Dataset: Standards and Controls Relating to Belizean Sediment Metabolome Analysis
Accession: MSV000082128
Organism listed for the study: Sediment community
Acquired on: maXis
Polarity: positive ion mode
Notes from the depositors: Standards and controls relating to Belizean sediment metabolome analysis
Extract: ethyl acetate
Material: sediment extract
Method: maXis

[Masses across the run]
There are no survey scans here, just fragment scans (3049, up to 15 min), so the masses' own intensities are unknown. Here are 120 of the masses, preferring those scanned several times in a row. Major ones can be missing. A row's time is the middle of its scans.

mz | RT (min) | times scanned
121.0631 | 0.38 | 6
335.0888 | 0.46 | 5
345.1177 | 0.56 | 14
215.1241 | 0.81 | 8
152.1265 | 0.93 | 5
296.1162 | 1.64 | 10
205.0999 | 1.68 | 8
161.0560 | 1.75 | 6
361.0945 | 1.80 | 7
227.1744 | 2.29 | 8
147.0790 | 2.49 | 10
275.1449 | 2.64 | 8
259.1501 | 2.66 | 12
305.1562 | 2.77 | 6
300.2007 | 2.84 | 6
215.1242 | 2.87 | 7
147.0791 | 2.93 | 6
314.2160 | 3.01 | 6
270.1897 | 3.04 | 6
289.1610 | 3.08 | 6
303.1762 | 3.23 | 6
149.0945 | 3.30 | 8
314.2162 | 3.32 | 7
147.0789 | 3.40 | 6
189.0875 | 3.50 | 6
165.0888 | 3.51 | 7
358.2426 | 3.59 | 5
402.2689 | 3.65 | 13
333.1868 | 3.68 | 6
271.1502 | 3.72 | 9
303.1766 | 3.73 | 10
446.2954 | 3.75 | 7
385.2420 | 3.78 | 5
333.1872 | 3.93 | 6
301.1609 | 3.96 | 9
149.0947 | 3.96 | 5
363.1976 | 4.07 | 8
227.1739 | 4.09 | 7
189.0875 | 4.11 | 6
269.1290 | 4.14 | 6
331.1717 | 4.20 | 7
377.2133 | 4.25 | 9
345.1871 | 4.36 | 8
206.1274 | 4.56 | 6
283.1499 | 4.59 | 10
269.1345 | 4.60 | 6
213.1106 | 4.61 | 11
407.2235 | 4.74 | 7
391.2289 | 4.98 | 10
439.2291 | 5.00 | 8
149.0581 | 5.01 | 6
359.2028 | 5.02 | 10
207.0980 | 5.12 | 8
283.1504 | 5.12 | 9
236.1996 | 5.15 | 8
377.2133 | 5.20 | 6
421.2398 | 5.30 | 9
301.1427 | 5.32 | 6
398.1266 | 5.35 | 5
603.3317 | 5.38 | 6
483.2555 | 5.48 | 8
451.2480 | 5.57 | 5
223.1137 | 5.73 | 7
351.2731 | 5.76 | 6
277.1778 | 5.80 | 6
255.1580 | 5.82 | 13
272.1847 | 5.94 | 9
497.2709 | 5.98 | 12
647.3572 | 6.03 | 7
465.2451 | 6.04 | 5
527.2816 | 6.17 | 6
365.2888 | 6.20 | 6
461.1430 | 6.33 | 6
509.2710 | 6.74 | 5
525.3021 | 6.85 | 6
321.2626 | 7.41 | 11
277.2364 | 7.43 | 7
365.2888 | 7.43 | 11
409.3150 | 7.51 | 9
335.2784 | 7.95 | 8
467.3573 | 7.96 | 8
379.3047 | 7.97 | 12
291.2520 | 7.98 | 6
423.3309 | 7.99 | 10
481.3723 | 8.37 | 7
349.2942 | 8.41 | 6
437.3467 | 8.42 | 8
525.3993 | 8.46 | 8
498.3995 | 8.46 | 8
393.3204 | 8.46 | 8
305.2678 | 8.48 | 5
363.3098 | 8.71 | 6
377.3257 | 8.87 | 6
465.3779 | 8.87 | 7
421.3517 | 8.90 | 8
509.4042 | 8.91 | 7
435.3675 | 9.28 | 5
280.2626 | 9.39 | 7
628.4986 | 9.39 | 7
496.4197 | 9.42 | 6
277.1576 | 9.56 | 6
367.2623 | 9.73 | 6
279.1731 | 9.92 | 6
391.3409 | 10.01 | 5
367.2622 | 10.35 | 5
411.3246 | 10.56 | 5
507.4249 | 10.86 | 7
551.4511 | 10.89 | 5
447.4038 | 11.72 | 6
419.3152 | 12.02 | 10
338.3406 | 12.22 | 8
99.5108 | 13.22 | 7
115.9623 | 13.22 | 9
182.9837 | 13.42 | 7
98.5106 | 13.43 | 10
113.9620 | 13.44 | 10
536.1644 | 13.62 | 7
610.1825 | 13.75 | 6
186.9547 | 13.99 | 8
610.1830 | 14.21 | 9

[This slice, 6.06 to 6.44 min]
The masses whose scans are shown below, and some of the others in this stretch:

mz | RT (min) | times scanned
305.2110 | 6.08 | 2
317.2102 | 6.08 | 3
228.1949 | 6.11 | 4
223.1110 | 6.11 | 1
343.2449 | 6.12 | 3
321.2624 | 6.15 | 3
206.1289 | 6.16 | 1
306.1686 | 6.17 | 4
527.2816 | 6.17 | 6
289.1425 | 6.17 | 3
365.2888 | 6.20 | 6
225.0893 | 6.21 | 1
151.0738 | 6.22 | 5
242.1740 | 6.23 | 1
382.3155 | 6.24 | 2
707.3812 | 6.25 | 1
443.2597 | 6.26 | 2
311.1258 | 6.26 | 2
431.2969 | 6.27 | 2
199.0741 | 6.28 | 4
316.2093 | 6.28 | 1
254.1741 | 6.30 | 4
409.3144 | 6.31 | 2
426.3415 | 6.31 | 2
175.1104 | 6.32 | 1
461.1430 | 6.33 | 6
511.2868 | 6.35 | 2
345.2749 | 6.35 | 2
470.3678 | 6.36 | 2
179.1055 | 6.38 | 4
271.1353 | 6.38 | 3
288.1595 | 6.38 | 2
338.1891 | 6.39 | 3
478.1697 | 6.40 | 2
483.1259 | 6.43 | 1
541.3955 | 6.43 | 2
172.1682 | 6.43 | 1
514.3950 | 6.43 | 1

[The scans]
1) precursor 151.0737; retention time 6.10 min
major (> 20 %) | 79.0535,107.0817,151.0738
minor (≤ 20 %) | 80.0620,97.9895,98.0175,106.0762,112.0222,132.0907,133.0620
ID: C9H11O2+; most likely C9H10O2 as [M+H]+. No structure assigned.

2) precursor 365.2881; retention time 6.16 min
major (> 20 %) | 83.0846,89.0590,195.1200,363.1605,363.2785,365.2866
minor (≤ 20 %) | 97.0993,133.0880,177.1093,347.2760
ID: Tentative composition C19H41O6+. This scan alone may not settle the call.

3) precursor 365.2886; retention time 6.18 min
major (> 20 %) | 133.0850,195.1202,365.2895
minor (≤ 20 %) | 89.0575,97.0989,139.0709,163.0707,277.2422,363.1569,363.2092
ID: Low-mass fragments fit 133.0850 C6H13O3+.

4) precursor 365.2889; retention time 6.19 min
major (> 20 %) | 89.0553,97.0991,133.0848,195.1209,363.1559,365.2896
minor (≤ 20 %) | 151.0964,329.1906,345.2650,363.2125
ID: Low-mass fragments fit 133.0848 C6H13O3+.

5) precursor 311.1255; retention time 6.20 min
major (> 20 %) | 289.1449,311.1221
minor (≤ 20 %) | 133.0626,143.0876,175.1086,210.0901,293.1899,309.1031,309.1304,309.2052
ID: Tentative composition C17H20NaO4+. Another ion of the same compound would help confirm this.

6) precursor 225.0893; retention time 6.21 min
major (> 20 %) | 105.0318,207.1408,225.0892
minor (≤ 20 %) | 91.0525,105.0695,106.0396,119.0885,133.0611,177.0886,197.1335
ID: Tentative composition C15H13O2+. This scan alone may not settle the call.

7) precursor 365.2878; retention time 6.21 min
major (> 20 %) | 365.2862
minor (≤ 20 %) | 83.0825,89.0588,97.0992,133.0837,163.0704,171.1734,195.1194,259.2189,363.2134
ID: Tentative composition C19H41O6+. This scan alone may not settle the call.

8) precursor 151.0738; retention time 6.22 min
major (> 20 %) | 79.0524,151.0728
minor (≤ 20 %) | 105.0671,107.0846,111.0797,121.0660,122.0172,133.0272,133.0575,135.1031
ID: Mass differences fit CO2 to 107.0846. Low-mass fragments fit 111.0797 C7H11O+, 107.0846 C8H11+.

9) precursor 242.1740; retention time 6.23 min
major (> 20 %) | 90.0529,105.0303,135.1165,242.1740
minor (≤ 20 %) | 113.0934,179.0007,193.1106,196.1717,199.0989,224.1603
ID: Low-mass fragments fit 135.1165 C10H15+.

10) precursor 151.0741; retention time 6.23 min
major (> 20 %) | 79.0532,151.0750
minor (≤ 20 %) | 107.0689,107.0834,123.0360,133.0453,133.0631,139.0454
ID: C9H11O2+; most likely C9H10O2 as [M+H]+. No structure assigned.

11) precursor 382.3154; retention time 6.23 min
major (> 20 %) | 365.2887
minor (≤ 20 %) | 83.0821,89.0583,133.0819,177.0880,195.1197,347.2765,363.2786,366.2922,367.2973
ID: Tentative composition C19H44NO6+. Another ion of the same compound would help confirm this. (p = 0.66).
Peak assignments: 365.2887: C19H41O6+ | 347.2765: C19H39O5+ | 89.0583: C4H9O2+

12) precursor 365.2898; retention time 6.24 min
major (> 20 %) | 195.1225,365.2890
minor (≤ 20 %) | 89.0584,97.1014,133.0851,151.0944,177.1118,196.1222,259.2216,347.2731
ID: Tentative composition C19H41O6+.

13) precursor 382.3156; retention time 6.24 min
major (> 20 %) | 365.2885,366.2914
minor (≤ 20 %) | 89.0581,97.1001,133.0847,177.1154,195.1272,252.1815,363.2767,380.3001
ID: Tentative composition C19H44NO6+. Another ion of the same compound would help confirm this. (p = 0.52).
Peak assignments: 365.2885: C19H41O6+ | 133.0847: C6H13O3+

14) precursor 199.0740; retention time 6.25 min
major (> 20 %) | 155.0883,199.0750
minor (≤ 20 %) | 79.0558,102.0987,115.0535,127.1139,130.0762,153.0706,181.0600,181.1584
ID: Low-mass fragments fit 115.0535 C9H7+.

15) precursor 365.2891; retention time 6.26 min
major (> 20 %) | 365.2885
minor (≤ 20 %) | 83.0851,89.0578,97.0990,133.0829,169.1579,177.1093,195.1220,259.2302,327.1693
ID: Tentative composition C19H41O6+.

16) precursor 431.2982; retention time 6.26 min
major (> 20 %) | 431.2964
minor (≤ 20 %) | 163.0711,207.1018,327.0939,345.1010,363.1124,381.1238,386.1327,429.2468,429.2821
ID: Tentative composition C21H44NaO7+. Another ion of the same compound would help confirm this.

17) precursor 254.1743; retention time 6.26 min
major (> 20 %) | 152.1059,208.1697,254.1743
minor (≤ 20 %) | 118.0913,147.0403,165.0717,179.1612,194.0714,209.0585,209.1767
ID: Tentative composition C14H24NO3+.

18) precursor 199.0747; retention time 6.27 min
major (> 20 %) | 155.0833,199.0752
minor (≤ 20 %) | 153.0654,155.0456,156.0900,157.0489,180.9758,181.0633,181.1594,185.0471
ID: Tentative composition C13H11O2+.

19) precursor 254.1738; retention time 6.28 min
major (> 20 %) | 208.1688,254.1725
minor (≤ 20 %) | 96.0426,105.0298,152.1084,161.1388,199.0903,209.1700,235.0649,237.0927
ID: Tentative composition C14H24NO3+.

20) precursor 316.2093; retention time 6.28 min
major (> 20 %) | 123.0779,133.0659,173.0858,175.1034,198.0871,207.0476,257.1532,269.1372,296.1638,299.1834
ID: Unassigned.

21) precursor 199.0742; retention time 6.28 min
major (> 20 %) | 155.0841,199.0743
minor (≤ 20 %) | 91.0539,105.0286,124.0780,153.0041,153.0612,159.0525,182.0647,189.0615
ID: Mass differences fit CO2 to 155.0841. Candidate ion formulas, none certain: C13H11O2+ 0.56. If C13H11O2+: fragment formulas: 155.0841 C12H11+, 91.0539 C7H7+.

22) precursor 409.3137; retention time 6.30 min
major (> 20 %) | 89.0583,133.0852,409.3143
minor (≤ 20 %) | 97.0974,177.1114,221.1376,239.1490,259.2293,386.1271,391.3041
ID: C21H45O7+; most likely C21H44O7 as [M+H]+. No structure assigned. This scan alone may not settle the call. (p = 0.84).
Peak assignments: 409.3143: C21H45O7+ precursor | 391.3041: C21H43O6+ | 221.1376: C10H21O5+ | 177.1114: C8H17O4+ | 133.0852: C6H13O3+ | 89.0583: C4H9O2+
Ranked candidates for C21H44O7 [M+H]+: CCCCCCCCCOCCOCCOCCOCCOCCOCCO: 0.29 | CCCCCCCCCC(O)COCCOCCOCCOCCOCCO: 0.08 | CCCCCC(CCC)OCCOCCOCCOCCOCCOCCO: 0.08 | CCCCC(CCCOCCOCCO)CCCOCCOCCOCCO: 0.05 | CCCCC(CC(C)C)OCCOCCOCCOCCOCCOCCO: 0.03 | something else: 0.47

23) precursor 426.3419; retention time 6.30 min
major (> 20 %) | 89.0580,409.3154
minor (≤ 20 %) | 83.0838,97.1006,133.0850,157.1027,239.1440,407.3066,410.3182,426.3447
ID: Appears at about the same time as scan 22, and the two masses fit one molecule, C21H44O7, as [M+H]+ there and [M+NH4]+ here. That would make the ion C21H48NO7+.

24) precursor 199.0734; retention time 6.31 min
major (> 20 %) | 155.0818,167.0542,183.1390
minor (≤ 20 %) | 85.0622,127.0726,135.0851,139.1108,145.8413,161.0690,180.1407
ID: Mass differences fit CO2 to 155.0818.

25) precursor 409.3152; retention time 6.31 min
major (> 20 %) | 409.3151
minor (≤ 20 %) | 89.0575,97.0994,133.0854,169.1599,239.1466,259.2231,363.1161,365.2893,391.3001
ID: C21H45O7+; most likely C21H44O7 as [M+H]+. No structure assigned.

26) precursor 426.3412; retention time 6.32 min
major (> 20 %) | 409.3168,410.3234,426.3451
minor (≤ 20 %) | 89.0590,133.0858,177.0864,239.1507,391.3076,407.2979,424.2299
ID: Comes out with scan 22, and together they fit one molecule, C21H44O7, as [M+H]+ there and [M+NH4]+ here. That would make the ion C21H48NO7+.

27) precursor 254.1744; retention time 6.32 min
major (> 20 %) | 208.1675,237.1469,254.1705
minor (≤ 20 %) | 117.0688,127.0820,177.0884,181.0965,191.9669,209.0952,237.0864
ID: Ion formula C14H24NO3+; adduct and structure open. (p = 0.98).
Peak assignments: 254.1705: C14H24NO3+ precursor | 237.1469: C14H21O3+ | 208.1675: C13H22NO+ | 117.0688: C9H9+

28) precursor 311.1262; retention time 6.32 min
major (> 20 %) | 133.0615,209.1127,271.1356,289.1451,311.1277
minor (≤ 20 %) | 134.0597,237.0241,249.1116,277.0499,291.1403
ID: Tentative composition C19H19O4+. The call may need more than this one scan. Some main peaks are unassigned, so the spectrum may be mixed.

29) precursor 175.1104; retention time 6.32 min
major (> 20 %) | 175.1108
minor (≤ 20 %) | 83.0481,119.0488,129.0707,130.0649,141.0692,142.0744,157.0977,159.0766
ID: Low-mass fragments fit 130.0649 C9H8N+.

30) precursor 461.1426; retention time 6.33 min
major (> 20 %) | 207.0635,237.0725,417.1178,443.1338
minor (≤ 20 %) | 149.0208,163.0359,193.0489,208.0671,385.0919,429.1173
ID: Tentative composition C23H25O10+. Another ion of the same compound would help confirm this.

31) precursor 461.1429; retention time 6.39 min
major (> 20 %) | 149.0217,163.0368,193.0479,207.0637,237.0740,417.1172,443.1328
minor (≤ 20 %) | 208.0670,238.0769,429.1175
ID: Tentative composition C23H25O10+. Another ion of the same compound would help confirm this. (p = 0.78).
Peak assignments: 237.0740: C12H13O5+ | 207.0637: C11H11O4+ | 193.0479: C10H9O4+ | 163.0368: C9H7O3+ | 149.0217: C8H5O3+

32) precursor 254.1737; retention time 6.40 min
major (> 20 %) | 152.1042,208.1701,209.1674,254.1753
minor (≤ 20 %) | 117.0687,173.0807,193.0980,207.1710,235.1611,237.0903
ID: No annotation.

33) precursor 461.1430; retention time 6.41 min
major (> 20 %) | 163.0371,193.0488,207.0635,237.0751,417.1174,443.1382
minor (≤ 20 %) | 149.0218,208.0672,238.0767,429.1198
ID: C23H25O10+; most likely C23H24O10 as [M+H]+. No structure assigned. (p = 0.99).
Peak assignments: 237.0751: C12H13O5+ | 207.0635: C11H11O4+ | 193.0488: C10H9O4+ | 163.0371: C9H7O3+ | 149.0218: C8H5O3+
Ranked candidates for C23H24O10 [M+H]+: COC(=O)c1ccc(C(=O)OCCOCCOC(=O)c2ccc(C(=O)OCCO)cc2)cc1 (in silico): 0.12 | COCCOC(=O)c1ccc(C(=O)OCCOC(=O)c2ccc(C(=O)OCCO)cc2)cc1: 0.04 | something else: 0.84

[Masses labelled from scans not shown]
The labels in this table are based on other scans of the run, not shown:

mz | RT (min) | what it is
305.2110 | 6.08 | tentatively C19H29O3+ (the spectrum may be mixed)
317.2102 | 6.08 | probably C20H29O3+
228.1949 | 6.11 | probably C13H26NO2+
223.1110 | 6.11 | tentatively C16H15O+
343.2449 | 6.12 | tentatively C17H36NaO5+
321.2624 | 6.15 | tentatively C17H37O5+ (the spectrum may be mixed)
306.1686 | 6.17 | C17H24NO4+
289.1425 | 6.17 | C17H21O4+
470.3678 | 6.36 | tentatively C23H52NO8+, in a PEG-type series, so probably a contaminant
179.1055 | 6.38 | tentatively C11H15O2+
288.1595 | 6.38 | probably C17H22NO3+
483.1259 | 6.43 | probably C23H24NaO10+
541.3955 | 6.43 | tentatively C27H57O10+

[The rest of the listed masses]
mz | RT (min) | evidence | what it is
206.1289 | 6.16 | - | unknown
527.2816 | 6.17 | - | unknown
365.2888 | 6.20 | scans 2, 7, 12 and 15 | tentatively C19H41O6+
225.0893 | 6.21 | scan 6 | tentatively C15H13O2+
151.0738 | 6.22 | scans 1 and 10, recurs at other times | probably C9H10O2 [M+H]+ (perhaps background, or a peak's tail)
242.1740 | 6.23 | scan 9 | unknown
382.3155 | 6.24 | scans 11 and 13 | tentatively C19H44NO6+, in a PEG-type series, so probably a contaminant
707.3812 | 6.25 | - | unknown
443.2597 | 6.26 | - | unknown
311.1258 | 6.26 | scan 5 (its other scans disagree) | tentatively C17H20NaO4+
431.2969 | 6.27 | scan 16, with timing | probably [M+Na]+ of the molecule that gives 409.3144 (C21H44O7)
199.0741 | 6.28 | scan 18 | tentatively C13H11O2+
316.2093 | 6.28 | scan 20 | unknown
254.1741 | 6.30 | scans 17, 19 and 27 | tentatively C14H24NO3+
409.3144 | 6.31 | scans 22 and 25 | probably C21H44O7 [M+H]+
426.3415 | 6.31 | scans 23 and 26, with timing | probably [M+NH4]+ of the molecule that gives 409.3144 (C21H44O7)
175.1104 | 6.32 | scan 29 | unknown
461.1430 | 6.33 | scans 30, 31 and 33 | probably C23H24O10 [M+H]+
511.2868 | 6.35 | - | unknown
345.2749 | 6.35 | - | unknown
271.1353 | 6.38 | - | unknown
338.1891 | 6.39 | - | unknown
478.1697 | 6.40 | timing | probably [M+NH4]+ of the molecule that gives 461.1430 (C23H24O10)
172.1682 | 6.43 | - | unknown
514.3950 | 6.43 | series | probably a PEG-type polymer or detergent, one of a series 44.026 Da apart in neutral mass

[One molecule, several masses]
- At 6.31 min, 3 masses probably come from one molecule, C21H44O7: 409.3144 [M+H]+, 431.2969 [M+Na]+ and 426.3415 [M+NH4]+.
- At 6.33 min, 2 masses probably come from one molecule, C23H24O10: 461.1430 [M+H]+ and 478.1697 [M+NH4]+.